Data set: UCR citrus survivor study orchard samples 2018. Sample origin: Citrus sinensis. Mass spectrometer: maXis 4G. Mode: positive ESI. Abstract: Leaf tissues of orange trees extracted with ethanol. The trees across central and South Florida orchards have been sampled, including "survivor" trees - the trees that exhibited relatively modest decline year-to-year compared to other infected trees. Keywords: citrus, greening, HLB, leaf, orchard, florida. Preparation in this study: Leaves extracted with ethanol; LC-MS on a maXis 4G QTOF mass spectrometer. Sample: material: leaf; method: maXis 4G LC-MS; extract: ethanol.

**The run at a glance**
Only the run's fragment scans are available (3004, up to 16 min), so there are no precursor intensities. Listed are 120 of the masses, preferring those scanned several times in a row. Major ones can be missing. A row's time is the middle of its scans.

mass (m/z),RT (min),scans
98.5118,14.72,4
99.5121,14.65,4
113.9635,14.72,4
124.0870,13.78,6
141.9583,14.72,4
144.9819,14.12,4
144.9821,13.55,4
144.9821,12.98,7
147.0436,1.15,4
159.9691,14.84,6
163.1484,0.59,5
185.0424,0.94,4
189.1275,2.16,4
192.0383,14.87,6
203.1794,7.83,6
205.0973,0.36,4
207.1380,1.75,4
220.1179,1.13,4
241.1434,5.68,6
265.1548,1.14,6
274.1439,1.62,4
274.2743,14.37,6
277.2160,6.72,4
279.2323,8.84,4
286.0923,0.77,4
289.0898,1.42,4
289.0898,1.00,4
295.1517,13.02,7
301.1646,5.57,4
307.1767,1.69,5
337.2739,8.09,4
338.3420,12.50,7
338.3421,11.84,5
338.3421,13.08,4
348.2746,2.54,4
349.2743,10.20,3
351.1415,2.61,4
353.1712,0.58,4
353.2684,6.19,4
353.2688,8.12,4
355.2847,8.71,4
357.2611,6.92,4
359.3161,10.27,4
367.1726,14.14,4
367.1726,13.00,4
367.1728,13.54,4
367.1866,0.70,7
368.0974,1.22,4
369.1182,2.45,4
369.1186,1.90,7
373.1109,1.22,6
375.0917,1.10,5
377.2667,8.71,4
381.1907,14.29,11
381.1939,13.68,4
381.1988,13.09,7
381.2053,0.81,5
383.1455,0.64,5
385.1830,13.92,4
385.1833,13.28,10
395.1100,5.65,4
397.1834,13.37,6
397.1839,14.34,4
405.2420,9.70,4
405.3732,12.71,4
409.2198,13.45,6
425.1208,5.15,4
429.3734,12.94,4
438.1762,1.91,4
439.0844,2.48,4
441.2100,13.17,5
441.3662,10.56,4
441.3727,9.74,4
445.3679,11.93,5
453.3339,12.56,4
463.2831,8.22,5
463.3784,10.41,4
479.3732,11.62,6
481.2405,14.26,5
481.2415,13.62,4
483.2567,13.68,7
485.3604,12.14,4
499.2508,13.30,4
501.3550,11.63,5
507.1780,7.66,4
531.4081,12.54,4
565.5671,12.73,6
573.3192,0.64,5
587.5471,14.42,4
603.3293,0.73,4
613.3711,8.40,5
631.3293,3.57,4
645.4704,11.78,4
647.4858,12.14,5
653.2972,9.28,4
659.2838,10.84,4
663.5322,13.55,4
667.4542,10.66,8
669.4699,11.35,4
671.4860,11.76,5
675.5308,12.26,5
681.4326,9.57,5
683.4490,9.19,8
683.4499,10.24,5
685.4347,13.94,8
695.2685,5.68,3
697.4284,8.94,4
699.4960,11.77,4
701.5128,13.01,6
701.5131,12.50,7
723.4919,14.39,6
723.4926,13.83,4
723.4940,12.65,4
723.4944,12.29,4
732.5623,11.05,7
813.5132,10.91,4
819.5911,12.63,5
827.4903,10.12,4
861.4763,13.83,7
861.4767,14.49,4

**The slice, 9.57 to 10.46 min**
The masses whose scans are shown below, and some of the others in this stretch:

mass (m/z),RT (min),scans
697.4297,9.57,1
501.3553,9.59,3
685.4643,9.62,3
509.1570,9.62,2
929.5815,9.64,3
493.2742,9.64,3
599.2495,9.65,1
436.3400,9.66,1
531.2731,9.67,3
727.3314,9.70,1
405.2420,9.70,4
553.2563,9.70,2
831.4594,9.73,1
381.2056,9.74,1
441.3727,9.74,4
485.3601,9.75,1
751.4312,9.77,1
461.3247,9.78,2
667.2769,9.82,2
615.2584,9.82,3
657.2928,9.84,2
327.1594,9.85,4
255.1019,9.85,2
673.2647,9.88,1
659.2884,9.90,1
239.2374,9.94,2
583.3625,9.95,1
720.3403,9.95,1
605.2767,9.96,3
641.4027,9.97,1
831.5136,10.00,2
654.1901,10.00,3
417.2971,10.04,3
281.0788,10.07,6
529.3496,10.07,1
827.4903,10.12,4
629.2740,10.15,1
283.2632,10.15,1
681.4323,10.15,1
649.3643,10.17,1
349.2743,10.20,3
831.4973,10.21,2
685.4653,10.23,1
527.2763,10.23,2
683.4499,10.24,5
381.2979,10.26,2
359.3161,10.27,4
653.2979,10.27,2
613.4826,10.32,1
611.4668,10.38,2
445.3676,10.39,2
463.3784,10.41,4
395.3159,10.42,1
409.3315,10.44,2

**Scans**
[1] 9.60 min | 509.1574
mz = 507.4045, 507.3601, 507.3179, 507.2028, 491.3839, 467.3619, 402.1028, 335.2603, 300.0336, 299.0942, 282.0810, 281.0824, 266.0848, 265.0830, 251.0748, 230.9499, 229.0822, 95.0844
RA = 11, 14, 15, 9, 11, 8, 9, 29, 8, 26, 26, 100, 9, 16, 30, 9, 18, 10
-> Tentative composition C29H26NaO7+. Another ion of the same compound would help confirm this.

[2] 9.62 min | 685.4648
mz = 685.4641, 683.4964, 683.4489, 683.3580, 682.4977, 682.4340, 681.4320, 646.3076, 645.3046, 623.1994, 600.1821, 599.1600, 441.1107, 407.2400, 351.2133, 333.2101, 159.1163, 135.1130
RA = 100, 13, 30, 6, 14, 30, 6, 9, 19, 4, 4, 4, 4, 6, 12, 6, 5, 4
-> Fragments with one fitting formula: 159.1163 C12H15+, 135.1130 C5H15N2O2+. No formula scored well. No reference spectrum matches.

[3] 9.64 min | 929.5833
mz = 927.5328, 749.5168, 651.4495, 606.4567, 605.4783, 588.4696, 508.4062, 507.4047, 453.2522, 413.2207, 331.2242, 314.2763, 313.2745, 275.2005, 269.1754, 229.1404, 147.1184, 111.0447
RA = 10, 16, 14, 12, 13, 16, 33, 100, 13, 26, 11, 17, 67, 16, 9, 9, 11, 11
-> Losses from the precursor: C6H12O6 to 749.5168, C12H20O10 to 605.4783. No formula scored well. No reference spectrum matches.

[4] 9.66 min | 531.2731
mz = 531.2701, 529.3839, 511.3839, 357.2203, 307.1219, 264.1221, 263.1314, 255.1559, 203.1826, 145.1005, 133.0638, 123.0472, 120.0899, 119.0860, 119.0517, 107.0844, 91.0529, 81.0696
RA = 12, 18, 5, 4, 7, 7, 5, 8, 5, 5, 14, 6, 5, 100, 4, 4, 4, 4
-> Tentative composition C29H35F4N4O+. A better scan would help confirm this. Confidence 0.78.
Assigned peaks: 133.0638 C9H9O+ | 145.1005 C11H13+ | 255.1559 C15H21F2O+ | 531.2701 C29H35F4N4O+ (precursor)

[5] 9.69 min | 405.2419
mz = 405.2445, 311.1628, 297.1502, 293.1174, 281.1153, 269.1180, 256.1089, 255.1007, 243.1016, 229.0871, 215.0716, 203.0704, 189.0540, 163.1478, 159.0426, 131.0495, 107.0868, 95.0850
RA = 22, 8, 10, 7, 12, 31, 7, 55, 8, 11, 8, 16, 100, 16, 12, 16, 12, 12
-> Formula candidates: C27H33O3+, score 0.81. Under C27H33O3+: peaks explained: 311.1628 C20H23O3+, 293.1174 C19H17O3+, 269.1180 C17H17O3+, 255.1007 C16H15O3+, 243.1016 C15H15O3+, 203.0704 C12H11O3+, 189.0540 C11H9O3+, 163.1478 C12H19+, 131.0495 C9H7O+, 95.0850 C7H11+. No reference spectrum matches.

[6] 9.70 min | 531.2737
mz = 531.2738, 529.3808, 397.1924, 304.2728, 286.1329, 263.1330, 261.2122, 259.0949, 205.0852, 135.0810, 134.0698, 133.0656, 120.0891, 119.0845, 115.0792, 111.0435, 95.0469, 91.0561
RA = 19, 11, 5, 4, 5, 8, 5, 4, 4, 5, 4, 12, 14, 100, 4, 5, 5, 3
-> Tentative composition C29H35F4N4O+. A better scan would help confirm this. Confidence 0.82.
Assigned peaks: 119.0845 C9H11+ | 133.0656 C9H9O+ | 135.0810 C9H11O+ | 261.2122 C14H27F2N2+ | 286.1329 C19H16N3+ | 531.2738 C29H35F4N4O+ (precursor)

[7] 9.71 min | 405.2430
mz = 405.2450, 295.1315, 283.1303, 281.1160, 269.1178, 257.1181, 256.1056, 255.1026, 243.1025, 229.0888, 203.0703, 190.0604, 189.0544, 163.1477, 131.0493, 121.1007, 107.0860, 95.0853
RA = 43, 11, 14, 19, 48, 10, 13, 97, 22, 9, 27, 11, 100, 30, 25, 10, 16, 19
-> Fragments with one fitting formula: 163.1477 C12H19+, 121.1007 C9H13+, 107.0860 C8H11+, 95.0853 C7H11+. No formula scored well. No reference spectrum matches.

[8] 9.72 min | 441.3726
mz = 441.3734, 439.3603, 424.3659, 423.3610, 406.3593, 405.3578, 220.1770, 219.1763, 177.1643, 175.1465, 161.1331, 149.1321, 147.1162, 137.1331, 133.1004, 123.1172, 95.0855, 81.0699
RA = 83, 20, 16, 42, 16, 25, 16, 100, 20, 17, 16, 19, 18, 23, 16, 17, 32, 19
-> Composition C30H49O2+; not identified further. Confidence 1.00. Class: Prenol lipids.
Assigned peaks: 81.0699 C6H9+ | 95.0855 C7H11+ | 123.1172 C9H15+ | 133.1004 C10H13+ | 137.1331 C10H17+ | 147.1162 C11H15+ | 149.1321 C11H17+ | 161.1331 C12H17+ | 177.1643 C13H21+ | 406.3593 C30H46+• | 423.3610 C30H47O+ (loss of H2O) | 441.3734 C30H49O2+ (precursor)

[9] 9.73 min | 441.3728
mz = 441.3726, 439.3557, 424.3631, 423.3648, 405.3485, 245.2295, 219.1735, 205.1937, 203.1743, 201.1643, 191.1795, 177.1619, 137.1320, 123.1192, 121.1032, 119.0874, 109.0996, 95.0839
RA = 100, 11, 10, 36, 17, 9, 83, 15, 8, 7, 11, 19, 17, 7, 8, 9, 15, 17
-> Composition C30H49O2+; not identified further.

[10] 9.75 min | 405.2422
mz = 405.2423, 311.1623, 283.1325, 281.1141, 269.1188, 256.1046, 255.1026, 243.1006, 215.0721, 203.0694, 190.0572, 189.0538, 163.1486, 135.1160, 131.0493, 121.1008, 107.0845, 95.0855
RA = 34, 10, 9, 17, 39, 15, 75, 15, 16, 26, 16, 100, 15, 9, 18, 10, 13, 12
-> Fragments with one fitting formula: 163.1486 C12H19+, 121.1008 C9H13+, 95.0855 C7H11+. No formula scored well. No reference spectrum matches.

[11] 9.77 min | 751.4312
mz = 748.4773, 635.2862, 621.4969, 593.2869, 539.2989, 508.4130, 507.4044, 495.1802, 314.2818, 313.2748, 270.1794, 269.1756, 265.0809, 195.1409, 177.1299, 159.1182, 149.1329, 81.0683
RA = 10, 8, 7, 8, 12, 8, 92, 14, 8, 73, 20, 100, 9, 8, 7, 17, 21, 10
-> Fragments with one fitting formula: 149.1329 C11H17+. No formula scored well. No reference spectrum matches.

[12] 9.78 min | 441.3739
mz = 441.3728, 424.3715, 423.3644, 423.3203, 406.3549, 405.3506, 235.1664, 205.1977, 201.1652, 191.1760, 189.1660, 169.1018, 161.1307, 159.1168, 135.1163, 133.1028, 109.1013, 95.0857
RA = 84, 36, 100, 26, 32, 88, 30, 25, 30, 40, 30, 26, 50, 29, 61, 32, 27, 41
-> Tentative composition C30H49O2+.

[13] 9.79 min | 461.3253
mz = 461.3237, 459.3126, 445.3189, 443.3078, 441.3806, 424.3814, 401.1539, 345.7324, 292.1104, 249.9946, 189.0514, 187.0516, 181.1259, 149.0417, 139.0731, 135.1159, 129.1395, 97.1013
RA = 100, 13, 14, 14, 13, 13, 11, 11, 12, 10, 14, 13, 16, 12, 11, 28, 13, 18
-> Tentative composition C28H45O5+.

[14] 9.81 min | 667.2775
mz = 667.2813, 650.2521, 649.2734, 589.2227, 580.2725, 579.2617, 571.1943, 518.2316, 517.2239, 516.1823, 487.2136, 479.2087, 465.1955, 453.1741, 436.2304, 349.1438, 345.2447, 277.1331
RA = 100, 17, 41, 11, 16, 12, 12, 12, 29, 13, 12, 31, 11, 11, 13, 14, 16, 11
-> Losses from the precursor: NH3 to 650.2521, C6H12O6 to 487.2136. No formula scored well. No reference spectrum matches.

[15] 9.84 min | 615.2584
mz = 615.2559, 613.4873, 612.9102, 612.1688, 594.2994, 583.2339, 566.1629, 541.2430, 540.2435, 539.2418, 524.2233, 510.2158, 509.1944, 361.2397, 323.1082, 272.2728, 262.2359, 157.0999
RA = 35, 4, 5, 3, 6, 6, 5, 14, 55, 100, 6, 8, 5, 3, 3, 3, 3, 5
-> Tentative composition C34H40NaO9+. Confidence 0.66.
Assigned peaks: 541.2430 C30H37O9+ (loss of C4H3Na) | 615.2559 C34H40NaO9+ (precursor)
Candidates for C34H40O9 [M+Na]+, with the chance of each: COc1cc(CC2CC#CC3CCCC34CCC(C4)Oc3cc(cc(O)c3O)C3CC(OC(=O)CO)CC2O3)ccc1O (in silico) 17% | not listed 83%

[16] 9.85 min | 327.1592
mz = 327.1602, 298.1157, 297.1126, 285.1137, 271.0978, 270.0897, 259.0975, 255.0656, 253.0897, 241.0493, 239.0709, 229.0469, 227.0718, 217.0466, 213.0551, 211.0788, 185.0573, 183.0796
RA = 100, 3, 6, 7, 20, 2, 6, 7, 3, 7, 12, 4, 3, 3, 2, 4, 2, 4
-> Composition C20H23O4+; not identified further. A better scan would help confirm this.

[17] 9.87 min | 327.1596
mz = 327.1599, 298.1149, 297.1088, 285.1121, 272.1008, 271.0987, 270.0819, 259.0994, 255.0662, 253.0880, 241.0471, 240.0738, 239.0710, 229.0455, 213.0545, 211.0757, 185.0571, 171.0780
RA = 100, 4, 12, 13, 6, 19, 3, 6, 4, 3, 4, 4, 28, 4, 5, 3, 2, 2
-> Composition C20H23O4+; not identified further. A better scan would help confirm this.

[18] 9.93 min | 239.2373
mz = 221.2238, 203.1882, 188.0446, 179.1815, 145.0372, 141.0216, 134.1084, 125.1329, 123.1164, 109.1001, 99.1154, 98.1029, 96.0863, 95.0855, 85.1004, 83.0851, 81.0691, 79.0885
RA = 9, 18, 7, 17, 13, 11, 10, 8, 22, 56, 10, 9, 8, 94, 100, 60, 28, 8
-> C16H31O+; most likely C16H32O2 as [M+H-H2O]+. No structure assigned. Confidence 0.85. Class: Fatty Acyls. A better scan would help confirm this.
Assigned peaks: 81.0691 C6H9+ | 83.0851 C6H11+ | 85.1004 C6H13+ | 95.0855 C7H11+ | 109.1001 C8H13+ | 123.1164 C9H15+ | 125.1329 C9H17+
Candidates for C16H32O2 [M+H-H2O]+, with the chance of each: Palmitic acid, CCCCCCCCCCCCCCCC(=O)O 42% | 2,3-dimethyltetradecanoic acid, CCCCCCCCCCCC(C)C(C)C(=O)O 3% | not listed 55%

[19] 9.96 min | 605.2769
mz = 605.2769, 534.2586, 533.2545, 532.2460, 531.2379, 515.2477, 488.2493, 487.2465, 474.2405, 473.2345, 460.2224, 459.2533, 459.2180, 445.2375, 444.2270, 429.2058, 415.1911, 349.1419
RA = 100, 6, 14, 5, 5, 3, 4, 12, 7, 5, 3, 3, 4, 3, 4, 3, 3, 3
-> Losses from the precursor: C5H8O4 to 473.2345, C6H10O4 to 459.2180. No formula scored well. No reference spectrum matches.

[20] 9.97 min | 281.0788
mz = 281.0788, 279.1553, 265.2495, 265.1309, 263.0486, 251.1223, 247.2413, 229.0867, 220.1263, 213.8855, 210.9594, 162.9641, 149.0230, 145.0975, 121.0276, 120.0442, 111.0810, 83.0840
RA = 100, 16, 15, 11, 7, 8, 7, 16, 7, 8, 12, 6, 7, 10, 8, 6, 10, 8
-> Tentative composition C15H14NaO4+. A better scan would help confirm this.

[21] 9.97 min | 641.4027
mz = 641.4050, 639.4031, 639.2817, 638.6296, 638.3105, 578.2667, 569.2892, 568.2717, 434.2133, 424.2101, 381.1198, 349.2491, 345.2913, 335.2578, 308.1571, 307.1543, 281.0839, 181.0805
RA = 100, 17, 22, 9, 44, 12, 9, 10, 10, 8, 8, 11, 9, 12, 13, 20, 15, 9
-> Tentative composition C36H58NaO8+.

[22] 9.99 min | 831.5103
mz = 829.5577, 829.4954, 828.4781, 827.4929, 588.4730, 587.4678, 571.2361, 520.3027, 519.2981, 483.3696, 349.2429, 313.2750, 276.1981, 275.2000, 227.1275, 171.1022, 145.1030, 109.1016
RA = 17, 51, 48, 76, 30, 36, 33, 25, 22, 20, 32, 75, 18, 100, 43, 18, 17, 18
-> Fragments with one fitting formula: 109.1016 C8H13+. No formula scored well. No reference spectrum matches.

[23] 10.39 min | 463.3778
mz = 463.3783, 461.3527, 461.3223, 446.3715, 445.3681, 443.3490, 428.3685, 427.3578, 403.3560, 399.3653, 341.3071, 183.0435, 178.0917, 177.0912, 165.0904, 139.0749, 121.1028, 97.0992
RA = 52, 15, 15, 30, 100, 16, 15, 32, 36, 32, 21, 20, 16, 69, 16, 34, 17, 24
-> Composition C29H51O4+; not identified further. Confidence 0.98.
Assigned peaks: 139.0749 C8H11O2+ | 165.0904 C10H13O2+ | 177.0912 C11H13O2+ | 403.3560 C27H47O2+ (loss of C2H4O2) | 427.3578 C29H47O2+ (loss of 2 H2O) | 445.3681 C29H49O3+ (loss of H2O) | 463.3783 C29H51O4+ (precursor)
Candidates for C29H50O4 [M+H]+, with the chance of each: Alpha-Tocospiro A, CC(=O)C1(O)C(C)=C(C)C(=O)C12CCC(C)(CCCC(C)CCCC(C)CCCC(C)C)O2 19% | CC(=O)C12OC(C)(CCCC(C)CCCC(C)CCCC(C)C)CCC1(O)C(=O)C(C)=C2C 7% | CC1=C(C)C(=O)C(CCC(C)(O)CCCC(C)CCCC(C)CCCC(C)(C)O)=C(C)C1=O 5% | CC1=C2CCC(C)(CCCC(C)CCCC(C)CCCC(C)C)OC23OC3(C)C(C)(O)C1=O 4% | not listed 65%

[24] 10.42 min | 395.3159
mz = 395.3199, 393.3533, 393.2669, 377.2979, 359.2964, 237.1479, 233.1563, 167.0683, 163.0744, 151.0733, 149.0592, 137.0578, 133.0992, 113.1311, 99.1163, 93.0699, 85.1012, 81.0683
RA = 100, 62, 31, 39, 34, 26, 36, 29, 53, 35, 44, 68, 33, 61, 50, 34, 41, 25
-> Fragments with one fitting formula: 99.1163 C7H15+, 93.0699 C7H9+, 85.1012 C6H13+. No formula scored well. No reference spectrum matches.

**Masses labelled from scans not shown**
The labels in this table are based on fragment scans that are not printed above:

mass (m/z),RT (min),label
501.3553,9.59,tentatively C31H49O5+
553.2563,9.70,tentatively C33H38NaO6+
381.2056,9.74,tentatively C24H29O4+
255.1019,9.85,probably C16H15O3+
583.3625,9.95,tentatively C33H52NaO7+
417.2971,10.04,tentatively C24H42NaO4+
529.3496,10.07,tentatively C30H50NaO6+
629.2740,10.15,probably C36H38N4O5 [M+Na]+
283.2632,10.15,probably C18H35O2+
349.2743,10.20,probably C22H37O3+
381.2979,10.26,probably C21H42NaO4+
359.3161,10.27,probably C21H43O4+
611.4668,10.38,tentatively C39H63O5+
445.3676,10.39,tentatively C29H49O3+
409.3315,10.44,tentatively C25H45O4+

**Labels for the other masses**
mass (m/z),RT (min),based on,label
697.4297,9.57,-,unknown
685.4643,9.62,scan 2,unknown
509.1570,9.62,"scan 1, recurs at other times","tentatively C29H26NaO7+ (perhaps background, or a peak's tail)"
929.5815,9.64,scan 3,unknown
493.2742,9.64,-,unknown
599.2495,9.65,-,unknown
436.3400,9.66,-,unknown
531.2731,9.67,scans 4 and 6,tentatively C29H35F4N4O+
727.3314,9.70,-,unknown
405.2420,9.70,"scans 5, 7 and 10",unknown
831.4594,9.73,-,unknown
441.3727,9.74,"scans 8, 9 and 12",C30H49O2+
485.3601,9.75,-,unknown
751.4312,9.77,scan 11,unknown
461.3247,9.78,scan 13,tentatively C28H45O5+
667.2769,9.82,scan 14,unknown
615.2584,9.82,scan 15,tentatively C34H40NaO9+
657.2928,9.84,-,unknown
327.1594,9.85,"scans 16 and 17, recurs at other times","probably C20H23O4+ (perhaps background, or a peak's tail)"
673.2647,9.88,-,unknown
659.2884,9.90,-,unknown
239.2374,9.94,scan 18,probably C16H32O2 [M+H-H2O]+
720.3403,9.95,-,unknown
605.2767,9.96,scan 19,unknown
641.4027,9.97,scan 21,tentatively C36H58NaO8+
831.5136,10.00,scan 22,unknown
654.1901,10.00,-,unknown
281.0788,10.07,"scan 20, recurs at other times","tentatively C15H14NaO4+ (perhaps background, or a peak's tail)"
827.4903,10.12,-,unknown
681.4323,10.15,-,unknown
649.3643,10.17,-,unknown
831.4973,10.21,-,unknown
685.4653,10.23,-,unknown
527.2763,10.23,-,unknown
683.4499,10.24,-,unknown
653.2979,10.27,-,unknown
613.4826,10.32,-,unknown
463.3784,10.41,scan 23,C29H51O4+
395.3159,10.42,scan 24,unknown